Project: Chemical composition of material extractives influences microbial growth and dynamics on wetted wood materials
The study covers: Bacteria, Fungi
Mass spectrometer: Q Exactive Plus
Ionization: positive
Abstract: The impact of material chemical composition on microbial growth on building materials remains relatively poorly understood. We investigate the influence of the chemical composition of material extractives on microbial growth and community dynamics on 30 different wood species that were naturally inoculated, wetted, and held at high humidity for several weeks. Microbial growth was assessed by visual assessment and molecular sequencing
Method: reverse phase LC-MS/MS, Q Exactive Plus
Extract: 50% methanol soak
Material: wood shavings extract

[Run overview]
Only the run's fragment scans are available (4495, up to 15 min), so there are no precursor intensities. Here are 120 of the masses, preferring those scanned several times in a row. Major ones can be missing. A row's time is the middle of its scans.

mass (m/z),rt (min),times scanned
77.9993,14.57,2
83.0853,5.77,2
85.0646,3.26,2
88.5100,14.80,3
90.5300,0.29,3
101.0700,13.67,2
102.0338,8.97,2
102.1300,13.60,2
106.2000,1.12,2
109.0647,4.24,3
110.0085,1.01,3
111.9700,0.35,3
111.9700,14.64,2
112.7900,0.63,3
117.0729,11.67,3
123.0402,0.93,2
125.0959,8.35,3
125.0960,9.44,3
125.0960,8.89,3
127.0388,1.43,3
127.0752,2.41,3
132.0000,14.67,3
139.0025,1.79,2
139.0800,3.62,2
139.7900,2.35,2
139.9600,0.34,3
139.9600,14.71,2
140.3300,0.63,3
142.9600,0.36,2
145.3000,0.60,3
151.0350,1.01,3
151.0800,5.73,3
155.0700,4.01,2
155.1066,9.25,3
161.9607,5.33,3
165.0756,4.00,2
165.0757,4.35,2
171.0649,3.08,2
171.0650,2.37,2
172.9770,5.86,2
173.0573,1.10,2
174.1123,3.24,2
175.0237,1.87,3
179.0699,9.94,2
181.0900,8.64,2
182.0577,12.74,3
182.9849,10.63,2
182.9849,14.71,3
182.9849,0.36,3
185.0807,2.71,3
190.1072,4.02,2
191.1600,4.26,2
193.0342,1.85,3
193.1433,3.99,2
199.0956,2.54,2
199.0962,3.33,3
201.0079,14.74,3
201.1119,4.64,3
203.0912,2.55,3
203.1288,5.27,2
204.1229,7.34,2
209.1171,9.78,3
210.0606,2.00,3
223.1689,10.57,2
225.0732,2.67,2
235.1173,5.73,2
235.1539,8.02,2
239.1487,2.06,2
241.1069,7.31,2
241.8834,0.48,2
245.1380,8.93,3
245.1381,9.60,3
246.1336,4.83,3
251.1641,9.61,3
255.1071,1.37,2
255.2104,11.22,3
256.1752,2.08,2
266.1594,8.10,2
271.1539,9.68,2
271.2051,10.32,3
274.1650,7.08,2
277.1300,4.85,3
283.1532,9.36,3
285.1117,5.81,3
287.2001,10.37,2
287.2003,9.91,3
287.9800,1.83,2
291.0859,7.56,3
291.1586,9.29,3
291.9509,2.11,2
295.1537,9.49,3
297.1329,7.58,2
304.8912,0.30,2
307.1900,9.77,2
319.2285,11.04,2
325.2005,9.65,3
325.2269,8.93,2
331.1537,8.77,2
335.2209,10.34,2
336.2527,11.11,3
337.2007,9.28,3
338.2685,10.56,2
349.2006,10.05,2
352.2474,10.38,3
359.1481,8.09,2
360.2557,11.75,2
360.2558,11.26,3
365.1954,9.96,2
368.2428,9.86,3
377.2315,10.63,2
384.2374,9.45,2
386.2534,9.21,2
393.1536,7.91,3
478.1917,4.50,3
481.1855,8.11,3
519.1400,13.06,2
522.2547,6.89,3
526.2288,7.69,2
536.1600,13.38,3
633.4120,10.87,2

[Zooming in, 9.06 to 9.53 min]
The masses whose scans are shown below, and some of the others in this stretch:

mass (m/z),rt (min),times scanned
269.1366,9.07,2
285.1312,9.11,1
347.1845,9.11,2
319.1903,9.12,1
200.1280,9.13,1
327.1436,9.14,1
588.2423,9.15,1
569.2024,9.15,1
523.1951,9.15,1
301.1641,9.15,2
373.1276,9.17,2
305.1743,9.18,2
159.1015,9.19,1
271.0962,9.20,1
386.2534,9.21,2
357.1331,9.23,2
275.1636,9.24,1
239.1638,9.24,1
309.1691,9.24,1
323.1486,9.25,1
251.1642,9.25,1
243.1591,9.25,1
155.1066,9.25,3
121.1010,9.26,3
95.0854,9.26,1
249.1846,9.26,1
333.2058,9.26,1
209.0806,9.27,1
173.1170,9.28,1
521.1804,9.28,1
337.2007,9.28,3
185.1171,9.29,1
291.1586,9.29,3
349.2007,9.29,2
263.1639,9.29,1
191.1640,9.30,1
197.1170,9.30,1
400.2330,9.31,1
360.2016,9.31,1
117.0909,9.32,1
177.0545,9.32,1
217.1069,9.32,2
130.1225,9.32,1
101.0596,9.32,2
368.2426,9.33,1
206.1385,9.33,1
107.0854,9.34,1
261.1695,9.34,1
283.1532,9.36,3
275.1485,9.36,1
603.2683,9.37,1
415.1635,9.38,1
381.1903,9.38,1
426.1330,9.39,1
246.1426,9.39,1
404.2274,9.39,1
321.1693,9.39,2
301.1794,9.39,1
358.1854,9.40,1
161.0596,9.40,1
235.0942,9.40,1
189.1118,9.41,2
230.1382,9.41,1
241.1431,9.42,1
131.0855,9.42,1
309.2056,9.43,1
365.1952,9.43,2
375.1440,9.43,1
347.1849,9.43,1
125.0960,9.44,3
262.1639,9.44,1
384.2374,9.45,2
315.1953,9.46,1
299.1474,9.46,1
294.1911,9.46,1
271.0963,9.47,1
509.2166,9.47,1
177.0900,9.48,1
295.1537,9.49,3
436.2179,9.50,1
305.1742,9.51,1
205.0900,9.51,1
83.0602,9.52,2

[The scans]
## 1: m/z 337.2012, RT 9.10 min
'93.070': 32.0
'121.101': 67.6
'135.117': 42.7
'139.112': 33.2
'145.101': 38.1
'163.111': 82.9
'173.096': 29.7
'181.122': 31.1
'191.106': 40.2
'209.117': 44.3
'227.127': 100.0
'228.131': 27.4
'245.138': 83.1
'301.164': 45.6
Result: Tentative composition C19H29O5+.
Peak formulas, by exact mass: m/z 245.138 C12H21O5+; m/z 227.127 C12H19O4+; m/z 209.117 C12H17O3+; m/z 191.106 C12H15O2+; m/z 181.122 C11H17O2+; m/z 173.096 C12H13O+; m/z 163.111 C11H15O+; m/z 145.101 C11H13+; m/z 139.112 C9H15O+; m/z 135.117 C10H15+; m/z 121.101 C9H13+; m/z 93.070 C7H9+

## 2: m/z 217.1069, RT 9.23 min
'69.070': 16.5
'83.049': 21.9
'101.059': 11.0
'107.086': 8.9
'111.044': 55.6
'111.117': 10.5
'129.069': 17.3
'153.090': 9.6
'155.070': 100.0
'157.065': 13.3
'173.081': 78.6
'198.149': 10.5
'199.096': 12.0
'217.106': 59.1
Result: The ion is C10H17O5+.
Peak formulas, by exact mass: m/z 217.106 C10H17O5+ (precursor); m/z 199.096 C10H15O4+; m/z 173.081 C8H13O4+; m/z 155.070 C8H11O3+; m/z 153.090 C9H13O2+; m/z 111.117 C8H15+; m/z 111.044 C6H7O2+; m/z 107.086 C8H11+; m/z 101.059 C5H9O2+; m/z 83.049 C5H7O+; m/z 69.070 C5H9+

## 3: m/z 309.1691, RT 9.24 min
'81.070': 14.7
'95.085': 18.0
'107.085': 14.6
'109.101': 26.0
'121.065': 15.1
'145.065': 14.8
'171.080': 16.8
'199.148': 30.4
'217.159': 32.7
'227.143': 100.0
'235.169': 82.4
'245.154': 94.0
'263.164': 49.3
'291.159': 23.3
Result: The ion is C17H25O5+.
Peak formulas, by exact mass: m/z 291.159 C17H23O4+; m/z 263.164 C16H23O3+; m/z 245.154 C16H21O2+; m/z 235.169 C15H23O2+; m/z 227.143 C16H19O+; m/z 217.159 C15H21O+; m/z 199.148 C15H19+; m/z 145.065 C10H9O+; m/z 121.065 C8H9O+; m/z 109.101 C8H13+; m/z 107.085 C8H11+; m/z 95.085 C7H11+; m/z 81.070 C6H9+

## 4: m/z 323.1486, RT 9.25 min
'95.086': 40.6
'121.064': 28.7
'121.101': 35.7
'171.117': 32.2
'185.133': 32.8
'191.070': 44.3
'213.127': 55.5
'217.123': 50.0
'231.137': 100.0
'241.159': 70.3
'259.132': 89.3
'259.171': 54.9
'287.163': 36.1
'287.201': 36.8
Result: Likely formula C17H22O6 ([M+H]+, ion C17H23O6+).
Peak formulas, by exact mass: m/z 259.132 C16H19O3+; m/z 231.137 C15H19O2+; m/z 217.123 C14H17O2+; m/z 213.127 C15H17O+; m/z 191.070 C11H11O3+; m/z 185.133 C14H17+; m/z 171.117 C13H15+; m/z 121.101 C9H13+; m/z 121.064 C8H9O+; m/z 95.086 C7H11+
Structure candidates for C17H22O6 [M+H]+, most likely first: CC1CCC23C4C(=O)OC2(OC2OC(=O)C4C2(C)C3(C)C)C1O 7%; CC(C=CC1(O)C(C)=C(CC(=O)O)C(=O)CC1(C)C)=CC(=O)O 4%; CC1C2OC3=C(C(=O)OC3)C(=O)C1(C)C1CCCCC1(O)C2O 4%; not listed 85%

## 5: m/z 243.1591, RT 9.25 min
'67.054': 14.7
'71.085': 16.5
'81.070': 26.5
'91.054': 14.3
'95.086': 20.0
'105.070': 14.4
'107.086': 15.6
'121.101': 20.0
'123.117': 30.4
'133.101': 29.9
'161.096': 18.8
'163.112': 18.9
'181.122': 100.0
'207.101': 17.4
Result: Likely formula C13H22O4 ([M+H]+, ion C13H23O4+).
Peak formulas, by exact mass: m/z 181.122 C11H17O2+; m/z 163.112 C11H15O+; m/z 161.096 C11H13O+; m/z 133.101 C10H13+; m/z 123.117 C9H15+; m/z 121.101 C9H13+; m/z 107.086 C8H11+; m/z 105.070 C8H9+; m/z 95.086 C7H11+; m/z 91.054 C7H7+; m/z 81.070 C6H9+; m/z 71.085 C5H11+; m/z 67.054 C5H7+

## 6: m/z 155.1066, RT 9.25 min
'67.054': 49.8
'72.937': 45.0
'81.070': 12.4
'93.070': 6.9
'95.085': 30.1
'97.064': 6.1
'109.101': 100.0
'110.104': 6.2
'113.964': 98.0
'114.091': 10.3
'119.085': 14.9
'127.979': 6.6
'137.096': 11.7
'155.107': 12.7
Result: Likely formula C9H14O2 ([M+H]+, ion C9H15O2+).
Peak formulas, by exact mass: m/z 155.107 C9H15O2+ (precursor); m/z 137.096 C9H13O+; m/z 119.085 C9H11+; m/z 109.101 C8H13+; m/z 97.064 C6H9O+; m/z 95.085 C7H11+; m/z 93.070 C7H9+; m/z 81.070 C6H9+; m/z 67.054 C5H7+

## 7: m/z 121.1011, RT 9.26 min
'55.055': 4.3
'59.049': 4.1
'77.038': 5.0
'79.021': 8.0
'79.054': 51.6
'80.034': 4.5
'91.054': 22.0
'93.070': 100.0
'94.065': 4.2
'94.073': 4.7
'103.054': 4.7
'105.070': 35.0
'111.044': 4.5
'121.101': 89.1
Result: The ion is C9H13+.
Peak formulas, by exact mass: m/z 121.101 C9H13+ (precursor); m/z 105.070 C8H9+; m/z 93.070 C7H9+; m/z 91.054 C7H7+; m/z 79.054 C6H7+; m/z 77.038 C6H5+; m/z 55.055 C4H7+

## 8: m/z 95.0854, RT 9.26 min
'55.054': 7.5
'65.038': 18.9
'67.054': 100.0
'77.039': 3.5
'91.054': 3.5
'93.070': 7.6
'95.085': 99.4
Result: The ion is C7H11+.
Peak formulas, by exact mass: m/z 95.085 C7H11+ (precursor); m/z 67.054 C5H7+; m/z 65.038 C5H5+; m/z 55.054 C4H7+

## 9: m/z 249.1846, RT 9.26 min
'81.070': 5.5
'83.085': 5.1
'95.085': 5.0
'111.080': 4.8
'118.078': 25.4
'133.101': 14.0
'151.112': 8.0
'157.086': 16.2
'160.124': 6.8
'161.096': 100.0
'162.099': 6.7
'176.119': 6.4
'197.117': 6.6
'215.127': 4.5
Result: Likely formula C16H24O2 ([M+H]+, ion C16H25O2+).
Peak formulas, by exact mass: m/z 161.096 C11H13O+; m/z 151.112 C10H15O+; m/z 133.101 C10H13+; m/z 118.078 C9H10+•; m/z 111.080 C7H11O+; m/z 95.085 C7H11+; m/z 83.085 C6H11+; m/z 81.070 C6H9+

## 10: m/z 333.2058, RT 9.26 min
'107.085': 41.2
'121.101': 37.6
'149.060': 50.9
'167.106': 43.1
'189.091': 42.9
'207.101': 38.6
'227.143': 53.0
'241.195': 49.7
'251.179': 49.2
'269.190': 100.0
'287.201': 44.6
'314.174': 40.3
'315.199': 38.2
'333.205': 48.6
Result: The ion is C20H29O4+.
Peak formulas, by exact mass: m/z 333.205 C20H29O4+ (precursor); m/z 287.201 C19H27O2+; m/z 269.190 C19H25O+; m/z 251.179 C19H23+; m/z 241.195 C18H25+; m/z 227.143 C16H19O+; m/z 207.101 C12H15O3+; m/z 189.091 C12H13O2+; m/z 167.106 C10H15O2+; m/z 149.060 C9H9O2+; m/z 121.101 C9H13+; m/z 107.085 C8H11+

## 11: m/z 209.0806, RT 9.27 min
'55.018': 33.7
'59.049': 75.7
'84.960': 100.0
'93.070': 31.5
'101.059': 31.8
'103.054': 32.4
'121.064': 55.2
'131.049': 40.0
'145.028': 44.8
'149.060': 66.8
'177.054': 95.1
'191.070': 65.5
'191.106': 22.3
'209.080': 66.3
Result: The ion is C11H13O4+.
Peak formulas, by exact mass: m/z 209.080 C11H13O4+ (precursor); m/z 191.070 C11H11O3+; m/z 177.054 C10H9O3+; m/z 149.060 C9H9O2+; m/z 145.028 C9H5O2+; m/z 131.049 C9H7O+; m/z 121.064 C8H9O+; m/z 103.054 C8H7+; m/z 101.059 C5H9O2+; m/z 93.070 C7H9+; m/z 59.049 C3H7O+; m/z 55.018 C3H3O+
Structure candidates for C11H12O4 [M+H]+, most likely first: Sinapaldehyde, COc1cc(C=CC=O)cc(OC)c1O 19%; Methyl ferulate, COC(=O)C=Cc1ccc(O)c(OC)c1 6%; not listed 75%

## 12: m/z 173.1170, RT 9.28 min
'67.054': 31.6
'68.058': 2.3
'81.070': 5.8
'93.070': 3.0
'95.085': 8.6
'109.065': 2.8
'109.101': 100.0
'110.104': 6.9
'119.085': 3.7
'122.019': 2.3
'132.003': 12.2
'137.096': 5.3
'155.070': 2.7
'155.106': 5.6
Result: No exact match. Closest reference: FA 9:2 ([M+H]+ 155.1067), shifted by +18.0106 (+H2O). That gives C9H17O3+. The formula is firmer than the structure.
Peak formulas, by exact mass: m/z 155.106 C9H15O2+; m/z 137.096 C9H13O+; m/z 119.085 C9H11+; m/z 109.101 C8H13+; m/z 109.065 C7H9O+; m/z 95.085 C7H11+; m/z 93.070 C7H9+; m/z 81.070 C6H9+; m/z 67.054 C5H7+

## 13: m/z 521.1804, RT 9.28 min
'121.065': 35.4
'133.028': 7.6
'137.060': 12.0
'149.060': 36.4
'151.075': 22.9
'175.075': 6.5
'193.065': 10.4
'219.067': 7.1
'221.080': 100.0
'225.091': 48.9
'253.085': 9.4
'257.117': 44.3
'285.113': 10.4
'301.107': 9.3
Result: By mass alone: 151.075 C9H11O2+, 121.065 C8H9O+. No formula scored well. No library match.

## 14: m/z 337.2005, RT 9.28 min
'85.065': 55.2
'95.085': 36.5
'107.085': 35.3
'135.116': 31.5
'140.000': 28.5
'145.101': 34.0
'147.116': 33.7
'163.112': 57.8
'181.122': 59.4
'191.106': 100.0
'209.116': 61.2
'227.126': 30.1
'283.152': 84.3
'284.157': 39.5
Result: Likely formula C19H28O5 ([M+H]+, ion C19H29O5+). A better scan would help confirm this.
Peak formulas, by exact mass: m/z 209.116 C12H17O3+; m/z 191.106 C12H15O2+; m/z 181.122 C11H17O2+; m/z 163.112 C11H15O+; m/z 147.116 C11H15+; m/z 145.101 C11H13+; m/z 135.116 C10H15+; m/z 107.085 C8H11+; m/z 95.085 C7H11+; m/z 85.065 C5H9O+

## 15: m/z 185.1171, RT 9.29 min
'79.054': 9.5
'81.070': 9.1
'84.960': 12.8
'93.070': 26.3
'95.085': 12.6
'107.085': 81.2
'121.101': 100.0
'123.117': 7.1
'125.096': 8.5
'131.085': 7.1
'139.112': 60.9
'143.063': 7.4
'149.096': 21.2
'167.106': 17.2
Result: The ion is C10H17O3+.
Peak formulas, by exact mass: m/z 167.106 C10H15O2+; m/z 149.096 C10H13O+; m/z 139.112 C9H15O+; m/z 131.085 C10H11+; m/z 125.096 C8H13O+; m/z 123.117 C9H15+; m/z 121.101 C9H13+; m/z 107.085 C8H11+; m/z 95.085 C7H11+; m/z 93.070 C7H9+; m/z 81.070 C6H9+; m/z 79.054 C6H7+

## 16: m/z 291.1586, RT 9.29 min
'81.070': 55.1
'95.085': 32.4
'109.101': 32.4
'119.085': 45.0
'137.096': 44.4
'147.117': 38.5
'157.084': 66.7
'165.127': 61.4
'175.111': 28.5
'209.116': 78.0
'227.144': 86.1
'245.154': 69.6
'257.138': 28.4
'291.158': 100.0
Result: The ion is C17H23O4+.
Peak formulas, by exact mass: m/z 291.158 C17H23O4+ (precursor); m/z 245.154 C16H21O2+; m/z 227.144 C16H19O+; m/z 209.116 C12H17O3+; m/z 175.111 C12H15O+; m/z 165.127 C11H17O+; m/z 147.117 C11H15+; m/z 137.096 C9H13O+; m/z 119.085 C9H11+; m/z 109.101 C8H13+; m/z 95.085 C7H11+; m/z 81.070 C6H9+

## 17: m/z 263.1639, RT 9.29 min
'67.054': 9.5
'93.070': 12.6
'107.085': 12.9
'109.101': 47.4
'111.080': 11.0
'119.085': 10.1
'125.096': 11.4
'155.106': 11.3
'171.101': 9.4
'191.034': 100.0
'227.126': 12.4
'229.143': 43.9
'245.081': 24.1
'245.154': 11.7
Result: The ion is C16H23O3+.

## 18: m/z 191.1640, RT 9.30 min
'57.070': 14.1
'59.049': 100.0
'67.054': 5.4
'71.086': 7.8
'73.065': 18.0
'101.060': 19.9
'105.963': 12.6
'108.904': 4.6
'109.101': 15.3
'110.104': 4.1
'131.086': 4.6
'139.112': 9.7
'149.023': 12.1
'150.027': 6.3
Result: Likely formula C10H22O3 ([M+H]+, ion C10H23O3+). Class: Organooxygen compounds.
Peak formulas, by exact mass: m/z 139.112 C9H15O+; m/z 109.101 C8H13+; m/z 101.060 C5H9O2+; m/z 73.065 C4H9O+; m/z 71.086 C5H11+; m/z 67.054 C5H7+; m/z 59.049 C3H7O+; m/z 57.070 C4H9+
Structure candidates for C10H22O3 [M+H]+, most likely first: 1-(1-butoxypropan-2-yloxy)propan-2-ol, CCCCOCC(C)OCC(C)O 17%; 3-(3-butoxypropoxy)propan-1-ol, CCCCOCCCOCCCO (in silico) 3%; not listed 80%

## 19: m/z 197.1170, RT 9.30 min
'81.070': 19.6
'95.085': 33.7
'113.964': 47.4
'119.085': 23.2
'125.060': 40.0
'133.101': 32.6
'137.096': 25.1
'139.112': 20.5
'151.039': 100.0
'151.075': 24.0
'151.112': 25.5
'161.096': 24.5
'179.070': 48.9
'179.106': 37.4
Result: The ion is C11H17O3+.
Peak formulas, by exact mass: m/z 179.106 C11H15O2+; m/z 161.096 C11H13O+; m/z 151.112 C10H15O+; m/z 151.075 C9H11O2+; m/z 139.112 C9H15O+; m/z 137.096 C9H13O+; m/z 133.101 C10H13+; m/z 125.060 C7H9O2+; m/z 119.085 C9H11+; m/z 95.085 C7H11+; m/z 81.070 C6H9+

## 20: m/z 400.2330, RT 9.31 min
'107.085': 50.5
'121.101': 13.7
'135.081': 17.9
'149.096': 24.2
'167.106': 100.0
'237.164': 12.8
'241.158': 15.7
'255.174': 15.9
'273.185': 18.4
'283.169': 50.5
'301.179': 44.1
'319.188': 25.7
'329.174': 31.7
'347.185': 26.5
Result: Likely formula C20H30O7 ([M+NH4]+, ion C20H34NO7+).
Peak formulas, by exact mass: m/z 347.185 C20H27O5+; m/z 329.174 C20H25O4+; m/z 301.179 C19H25O3+; m/z 283.169 C19H23O2+; m/z 273.185 C18H25O2+; m/z 255.174 C18H23O+; m/z 241.158 C17H21O+; m/z 237.164 C18H21+; m/z 167.106 C10H15O2+; m/z 149.096 C10H13O+; m/z 135.081 C9H11O+; m/z 121.101 C9H13+; m/z 107.085 C8H11+

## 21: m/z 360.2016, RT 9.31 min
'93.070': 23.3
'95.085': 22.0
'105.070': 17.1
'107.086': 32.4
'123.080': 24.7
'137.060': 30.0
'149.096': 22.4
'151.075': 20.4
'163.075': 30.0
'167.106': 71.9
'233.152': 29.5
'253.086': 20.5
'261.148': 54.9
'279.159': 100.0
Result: Likely formula C17H26O7 ([M+NH4]+, ion C17H30NO7+).
Peak formulas, by exact mass: m/z 279.159 C16H23O4+; m/z 261.148 C16H21O3+; m/z 167.106 C10H15O2+; m/z 163.075 C10H11O2+; m/z 151.075 C9H11O2+; m/z 149.096 C10H13O+; m/z 137.060 C8H9O2+; m/z 123.080 C8H11O+; m/z 107.086 C8H11+; m/z 105.070 C8H9+; m/z 95.085 C7H11+; m/z 93.070 C7H9+

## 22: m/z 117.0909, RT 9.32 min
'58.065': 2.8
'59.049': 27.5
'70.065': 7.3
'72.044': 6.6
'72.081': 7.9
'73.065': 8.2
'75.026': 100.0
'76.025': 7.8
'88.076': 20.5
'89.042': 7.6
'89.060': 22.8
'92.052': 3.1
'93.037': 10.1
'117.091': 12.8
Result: The ion is C6H13O2+. A better scan would help confirm this. Some main peaks are unassigned, so the spectrum may be mixed.

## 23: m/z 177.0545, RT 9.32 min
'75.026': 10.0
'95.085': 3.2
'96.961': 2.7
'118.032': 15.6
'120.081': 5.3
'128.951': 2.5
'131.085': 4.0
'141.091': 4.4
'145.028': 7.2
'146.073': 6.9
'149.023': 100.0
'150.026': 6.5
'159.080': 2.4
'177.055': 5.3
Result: [M+H-H2O]+ of C10H10O4; probably Monoethyl phthalate, CCOC(=O)c1ccccc1C(=O)O or a near isomer.
Peak formulas, by exact mass: m/z 177.055 C10H9O3+ (precursor); m/z 149.023 C8H5O3+; m/z 145.028 C9H5O2+
Structure candidates for C10H10O4 [M+H-H2O]+, most likely first: Monoethyl phthalate, CCOC(=O)c1ccccc1C(=O)O 30%; not listed 70%

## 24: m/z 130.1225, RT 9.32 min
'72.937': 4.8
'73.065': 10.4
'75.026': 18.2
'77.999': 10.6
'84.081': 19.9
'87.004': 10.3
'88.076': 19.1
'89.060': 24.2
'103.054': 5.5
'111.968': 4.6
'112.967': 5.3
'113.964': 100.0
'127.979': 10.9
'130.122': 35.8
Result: Likely formula C7H15NO ([M+H]+, ion C7H16NO+). Some main peaks are unassigned, so the spectrum may be mixed.

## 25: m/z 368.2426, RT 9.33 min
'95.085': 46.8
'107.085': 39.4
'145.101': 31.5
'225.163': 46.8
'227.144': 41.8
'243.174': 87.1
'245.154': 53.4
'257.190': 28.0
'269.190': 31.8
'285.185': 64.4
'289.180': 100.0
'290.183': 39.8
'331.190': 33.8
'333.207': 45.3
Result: Likely formula C20H30O5 ([M+NH4]+, ion C20H34NO5+).
Peak formulas, by exact mass: m/z 289.180 C18H25O3+; m/z 285.185 C19H25O2+; m/z 269.190 C19H25O+; m/z 257.190 C18H25O+; m/z 243.174 C17H23O+; m/z 225.163 C17H21+; m/z 145.101 C11H13+; m/z 107.085 C8H11+; m/z 95.085 C7H11+

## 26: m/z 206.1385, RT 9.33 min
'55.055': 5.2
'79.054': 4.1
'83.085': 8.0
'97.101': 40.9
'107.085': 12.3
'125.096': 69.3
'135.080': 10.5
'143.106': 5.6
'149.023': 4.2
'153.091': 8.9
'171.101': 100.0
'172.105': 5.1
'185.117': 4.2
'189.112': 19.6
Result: Likely formula C9H16O4 ([M+NH4]+, ion C9H20NO4+). Class: Fatty Acyls.
Peak formulas, by exact mass: m/z 189.112 C9H17O4+; m/z 171.101 C9H15O3+; m/z 153.091 C9H13O2+; m/z 143.106 C8H15O2+; m/z 135.080 C9H11O+; m/z 125.096 C8H13O+; m/z 107.085 C8H11+; m/z 97.101 C7H13+; m/z 83.085 C6H11+; m/z 79.054 C6H7+; m/z 55.055 C4H7+
Structure candidates for C9H16O4 [M+NH4]+, most likely first: Azelaic acid, O=C(O)CCCCCCCC(=O)O 36%; not listed 64%

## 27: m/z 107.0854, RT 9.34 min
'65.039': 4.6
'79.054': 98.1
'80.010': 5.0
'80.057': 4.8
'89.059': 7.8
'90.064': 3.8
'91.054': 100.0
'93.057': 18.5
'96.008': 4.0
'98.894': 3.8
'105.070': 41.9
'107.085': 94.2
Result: The ion is C8H11+.
Peak formulas, by exact mass: m/z 107.085 C8H11+ (precursor); m/z 91.054 C7H7+; m/z 79.054 C6H7+; m/z 65.039 C5H5+
Structure candidates for C8H12O [M+H-H2O]+, most likely first: 2,5-dimethylcyclohexa-2,4-dien-1-ol, CC1=CC=C(C)C(O)C1 7%; 1,5-dimethylcyclohexa-2,4-dien-1-ol, CC1=CC=CC(C)(O)C1 6%; 1,4-dimethylcyclohexa-2,4-dien-1-ol, CC1=CCC(C)(O)C=C1 5%; not listed 82%

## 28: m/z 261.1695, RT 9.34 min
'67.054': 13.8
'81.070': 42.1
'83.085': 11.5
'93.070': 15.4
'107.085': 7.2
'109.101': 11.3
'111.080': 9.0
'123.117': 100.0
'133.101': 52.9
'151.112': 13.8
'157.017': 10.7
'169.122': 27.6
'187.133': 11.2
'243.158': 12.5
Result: Probably MG 10:1;O, C13H24O5, as [M+H]+.
Peak formulas, by exact mass: m/z 243.158 C13H23O4+; m/z 187.133 C10H19O3+; m/z 169.122 C10H17O2+; m/z 151.112 C10H15O+; m/z 133.101 C10H13+; m/z 123.117 C9H15+; m/z 111.080 C7H11O+; m/z 109.101 C8H13+; m/z 107.085 C8H11+; m/z 93.070 C7H9+; m/z 83.085 C6H11+; m/z 81.070 C6H9+; m/z 67.054 C5H7+

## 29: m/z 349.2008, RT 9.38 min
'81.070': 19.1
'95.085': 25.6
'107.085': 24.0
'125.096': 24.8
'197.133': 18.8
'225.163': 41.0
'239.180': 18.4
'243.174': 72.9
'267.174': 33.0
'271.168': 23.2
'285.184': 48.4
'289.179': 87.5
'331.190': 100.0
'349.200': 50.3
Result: The ion is C20H29O5+.
Peak formulas, by exact mass: m/z 349.200 C20H29O5+ (precursor); m/z 331.190 C20H27O4+; m/z 289.179 C18H25O3+; m/z 285.184 C19H25O2+; m/z 271.168 C18H23O2+; m/z 267.174 C19H23O+; m/z 243.174 C17H23O+; m/z 225.163 C17H21+; m/z 197.133 C15H17+; m/z 125.096 C8H13O+; m/z 107.085 C8H11+; m/z 95.085 C7H11+; m/z 81.070 C6H9+

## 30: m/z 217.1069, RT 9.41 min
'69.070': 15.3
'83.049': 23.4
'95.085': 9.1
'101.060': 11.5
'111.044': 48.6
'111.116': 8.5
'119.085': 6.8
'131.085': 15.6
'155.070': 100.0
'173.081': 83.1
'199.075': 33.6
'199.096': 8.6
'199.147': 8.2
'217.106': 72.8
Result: The ion is C10H17O5+.
Peak formulas, by exact mass: m/z 217.106 C10H17O5+ (precursor); m/z 199.096 C10H15O4+; m/z 173.081 C8H13O4+; m/z 155.070 C8H11O3+; m/z 119.085 C9H11+; m/z 111.116 C8H15+; m/z 111.044 C6H7O2+; m/z 101.060 C5H9O2+; m/z 95.085 C7H11+; m/z 83.049 C5H7O+; m/z 69.070 C5H9+

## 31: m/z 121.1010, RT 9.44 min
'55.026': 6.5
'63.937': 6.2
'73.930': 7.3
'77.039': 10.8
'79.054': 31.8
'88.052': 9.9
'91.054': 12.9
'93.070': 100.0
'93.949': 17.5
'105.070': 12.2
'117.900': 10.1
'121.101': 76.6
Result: The ion is C9H13+.
Peak formulas, by exact mass: m/z 121.101 C9H13+ (precursor); m/z 105.070 C8H9+; m/z 93.070 C7H9+; m/z 91.054 C7H7+; m/z 79.054 C6H7+; m/z 77.039 C6H5+

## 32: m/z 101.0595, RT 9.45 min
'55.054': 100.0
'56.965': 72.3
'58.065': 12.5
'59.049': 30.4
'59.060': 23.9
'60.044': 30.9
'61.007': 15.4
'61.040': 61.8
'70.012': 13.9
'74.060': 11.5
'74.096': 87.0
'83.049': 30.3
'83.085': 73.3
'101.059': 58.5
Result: Likely formula C5H8O2 ([M+H]+, ion C5H9O2+).

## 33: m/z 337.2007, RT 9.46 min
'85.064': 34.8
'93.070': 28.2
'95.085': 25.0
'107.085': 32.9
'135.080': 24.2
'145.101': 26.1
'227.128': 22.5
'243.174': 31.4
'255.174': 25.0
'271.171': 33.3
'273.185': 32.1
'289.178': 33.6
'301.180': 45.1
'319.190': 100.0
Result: Likely formula C19H28O5 ([M+H]+, ion C19H29O5+).
Peak formulas, by exact mass: m/z 319.190 C19H27O4+; m/z 301.180 C19H25O3+; m/z 289.178 C18H25O3+; m/z 273.185 C18H25O2+; m/z 255.174 C18H23O+; m/z 243.174 C17H23O+; m/z 227.128 C12H19O4+; m/z 145.101 C11H13+; m/z 135.080 C9H11O+; m/z 107.085 C8H11+; m/z 95.085 C7H11+; m/z 93.070 C7H9+; m/z 85.064 C5H9O+

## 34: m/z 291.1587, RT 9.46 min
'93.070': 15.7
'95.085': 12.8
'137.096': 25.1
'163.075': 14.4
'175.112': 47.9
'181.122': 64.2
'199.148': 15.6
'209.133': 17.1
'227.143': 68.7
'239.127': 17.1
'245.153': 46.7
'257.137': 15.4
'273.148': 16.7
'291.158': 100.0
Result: The ion is C17H23O4+.
Peak formulas, by exact mass: m/z 291.158 C17H23O4+ (precursor); m/z 273.148 C17H21O3+; m/z 245.153 C16H21O2+; m/z 239.127 C13H19O4+; m/z 227.143 C16H19O+; m/z 209.133 C16H17+; m/z 199.148 C15H19+; m/z 181.122 C11H17O2+; m/z 175.112 C12H15O+; m/z 163.075 C10H11O2+; m/z 137.096 C9H13O+; m/z 95.085 C7H11+; m/z 93.070 C7H9+

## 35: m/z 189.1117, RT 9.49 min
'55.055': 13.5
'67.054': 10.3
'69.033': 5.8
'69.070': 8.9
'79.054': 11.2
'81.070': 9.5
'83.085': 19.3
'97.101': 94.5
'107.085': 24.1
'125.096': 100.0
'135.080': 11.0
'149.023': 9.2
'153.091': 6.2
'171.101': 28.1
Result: Comes out with scan 26, and together they fit one molecule, C9H16O4, as [M+NH4]+ there and [M+H]+ here. Neutral formula C9H16O4 ([M+H]+); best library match Azelaic acid, SMILES O=C(O)CCCCCCCC(=O)O. Compound class: Lipids and lipid-like molecules > Fatty Acyls.
Peak formulas, by exact mass: m/z 171.101 C9H15O3+; m/z 153.091 C9H13O2+; m/z 135.080 C9H11O+; m/z 125.096 C8H13O+; m/z 107.085 C8H11+; m/z 97.101 C7H13+; m/z 83.085 C6H11+; m/z 81.070 C6H9+; m/z 79.054 C6H7+; m/z 69.070 C5H9+; m/z 69.033 C4H5O+; m/z 67.054 C5H7+; m/z 55.055 C4H7+

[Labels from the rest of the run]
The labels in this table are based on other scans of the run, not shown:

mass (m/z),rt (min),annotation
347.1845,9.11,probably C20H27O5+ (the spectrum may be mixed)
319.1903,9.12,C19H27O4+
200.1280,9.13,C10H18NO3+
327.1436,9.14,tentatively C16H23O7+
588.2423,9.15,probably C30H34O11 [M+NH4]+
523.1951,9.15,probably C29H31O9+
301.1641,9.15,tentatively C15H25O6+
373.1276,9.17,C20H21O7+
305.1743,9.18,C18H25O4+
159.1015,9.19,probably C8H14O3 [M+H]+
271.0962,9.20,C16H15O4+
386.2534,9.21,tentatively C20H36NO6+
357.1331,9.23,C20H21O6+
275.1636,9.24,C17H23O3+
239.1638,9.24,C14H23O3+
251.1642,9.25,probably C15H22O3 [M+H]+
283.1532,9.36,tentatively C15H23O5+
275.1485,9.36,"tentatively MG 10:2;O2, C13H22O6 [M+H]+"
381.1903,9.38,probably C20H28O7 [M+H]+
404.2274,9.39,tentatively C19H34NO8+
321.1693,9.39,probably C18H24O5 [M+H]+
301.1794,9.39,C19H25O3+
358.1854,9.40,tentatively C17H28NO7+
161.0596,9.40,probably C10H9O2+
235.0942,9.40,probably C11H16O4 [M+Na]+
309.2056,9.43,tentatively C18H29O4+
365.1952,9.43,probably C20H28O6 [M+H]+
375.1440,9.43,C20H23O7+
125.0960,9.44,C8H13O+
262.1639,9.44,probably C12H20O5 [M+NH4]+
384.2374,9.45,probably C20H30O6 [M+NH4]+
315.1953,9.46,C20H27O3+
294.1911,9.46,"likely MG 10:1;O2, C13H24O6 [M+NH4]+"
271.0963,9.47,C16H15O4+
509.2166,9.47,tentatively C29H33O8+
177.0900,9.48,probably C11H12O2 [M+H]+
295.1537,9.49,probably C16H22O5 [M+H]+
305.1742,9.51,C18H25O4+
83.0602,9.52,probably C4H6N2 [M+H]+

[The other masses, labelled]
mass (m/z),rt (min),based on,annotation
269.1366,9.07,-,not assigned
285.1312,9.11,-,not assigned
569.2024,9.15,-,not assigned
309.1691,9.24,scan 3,C17H25O5+
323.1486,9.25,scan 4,probably C17H22O6 [M+H]+
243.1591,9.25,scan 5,probably C13H22O4 [M+H]+
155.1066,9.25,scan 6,probably C9H14O2 [M+H]+
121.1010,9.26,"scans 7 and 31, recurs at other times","C9H13+ (perhaps background, or a peak's tail)"
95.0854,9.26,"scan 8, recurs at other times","C7H11+ (perhaps background, or a peak's tail)"
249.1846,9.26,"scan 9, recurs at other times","probably C16H24O2 [M+H]+ (perhaps background, or a peak's tail)"
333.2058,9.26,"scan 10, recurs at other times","C20H29O4+ (perhaps background, or a peak's tail)"
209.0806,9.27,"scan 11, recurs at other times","C11H13O4+ (perhaps background, or a peak's tail)"
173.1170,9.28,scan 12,C9H17O3+
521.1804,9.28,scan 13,not assigned
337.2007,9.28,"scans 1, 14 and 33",probably C19H28O5 [M+H]+
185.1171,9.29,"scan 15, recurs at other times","C10H17O3+ (perhaps background, or a peak's tail)"
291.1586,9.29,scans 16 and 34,C17H23O4+
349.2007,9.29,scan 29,C20H29O5+
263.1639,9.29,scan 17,probably C16H23O3+
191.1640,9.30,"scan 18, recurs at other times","probably C10H22O3 [M+H]+ (perhaps background, or a peak's tail)"
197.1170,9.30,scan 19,C11H17O3+
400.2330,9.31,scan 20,probably C20H30O7 [M+NH4]+
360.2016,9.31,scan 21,probably C17H26O7 [M+NH4]+
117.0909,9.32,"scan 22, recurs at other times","probably C6H13O2+ (the spectrum may be mixed) (perhaps background, or a peak's tail)"
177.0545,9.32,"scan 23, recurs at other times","likely Monoethyl phthalate or an isomer, C10H10O4 [M+H-H2O]+, usually a lab contaminant (perhaps background, or a peak's tail)"
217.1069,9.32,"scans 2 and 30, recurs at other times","C10H17O5+ (perhaps background, or a peak's tail)"
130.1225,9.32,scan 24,probably C7H15NO [M+H]+ (the spectrum may be mixed)
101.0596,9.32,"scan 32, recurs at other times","probably C5H8O2 [M+H]+ (perhaps background, or a peak's tail)"
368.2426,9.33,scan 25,probably C20H30O5 [M+NH4]+
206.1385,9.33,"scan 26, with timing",probably [M+NH4]+ of the molecule that gives 189.1118 (putatively Azelaic acid)
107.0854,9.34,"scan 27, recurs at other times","C8H11+ (perhaps background, or a peak's tail)"
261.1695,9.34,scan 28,"likely MG 10:1;O, C13H24O5 [M+H]+"
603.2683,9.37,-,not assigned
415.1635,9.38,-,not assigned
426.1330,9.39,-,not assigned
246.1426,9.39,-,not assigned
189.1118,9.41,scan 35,"putatively Azelaic acid, C9H16O4 [M+H]+"
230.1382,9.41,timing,probably [M+NH4]+ of the molecule that gives 235.0942 (C11H16O4)
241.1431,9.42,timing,probably [M+H-2H2O]+ of the molecule that gives 294.1911 (likely MG 10:1;O2)
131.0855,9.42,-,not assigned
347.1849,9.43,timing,probably [M+H-H2O]+ of the molecule that gives 365.1952 (C20H28O6)
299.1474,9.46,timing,probably [M+Na]+ of the molecule that gives 294.1911 (likely MG 10:1;O2)
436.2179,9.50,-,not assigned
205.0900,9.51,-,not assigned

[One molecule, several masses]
- At 9.40 min, 2 masses probably come from one molecule, C11H16O4: 235.0942 [M+Na]+ and 230.1382 [M+NH4]+.
- At 9.41 min, 2 masses probably come from one molecule, putatively Azelaic acid (C9H16O4): 189.1118 [M+H]+ and 206.1385 [M+NH4]+.
- At 9.43 min, 2 masses probably come from one molecule, C20H28O6: 365.1952 [M+H]+ and 347.1849 [M+H-H2O]+.
- At 9.46 min, 3 masses probably come from one molecule, likely MG 10:1;O2 (C13H24O6): 294.1911 [M+NH4]+, 299.1474 [M+Na]+ and 241.1431 [M+H-2H2O]+.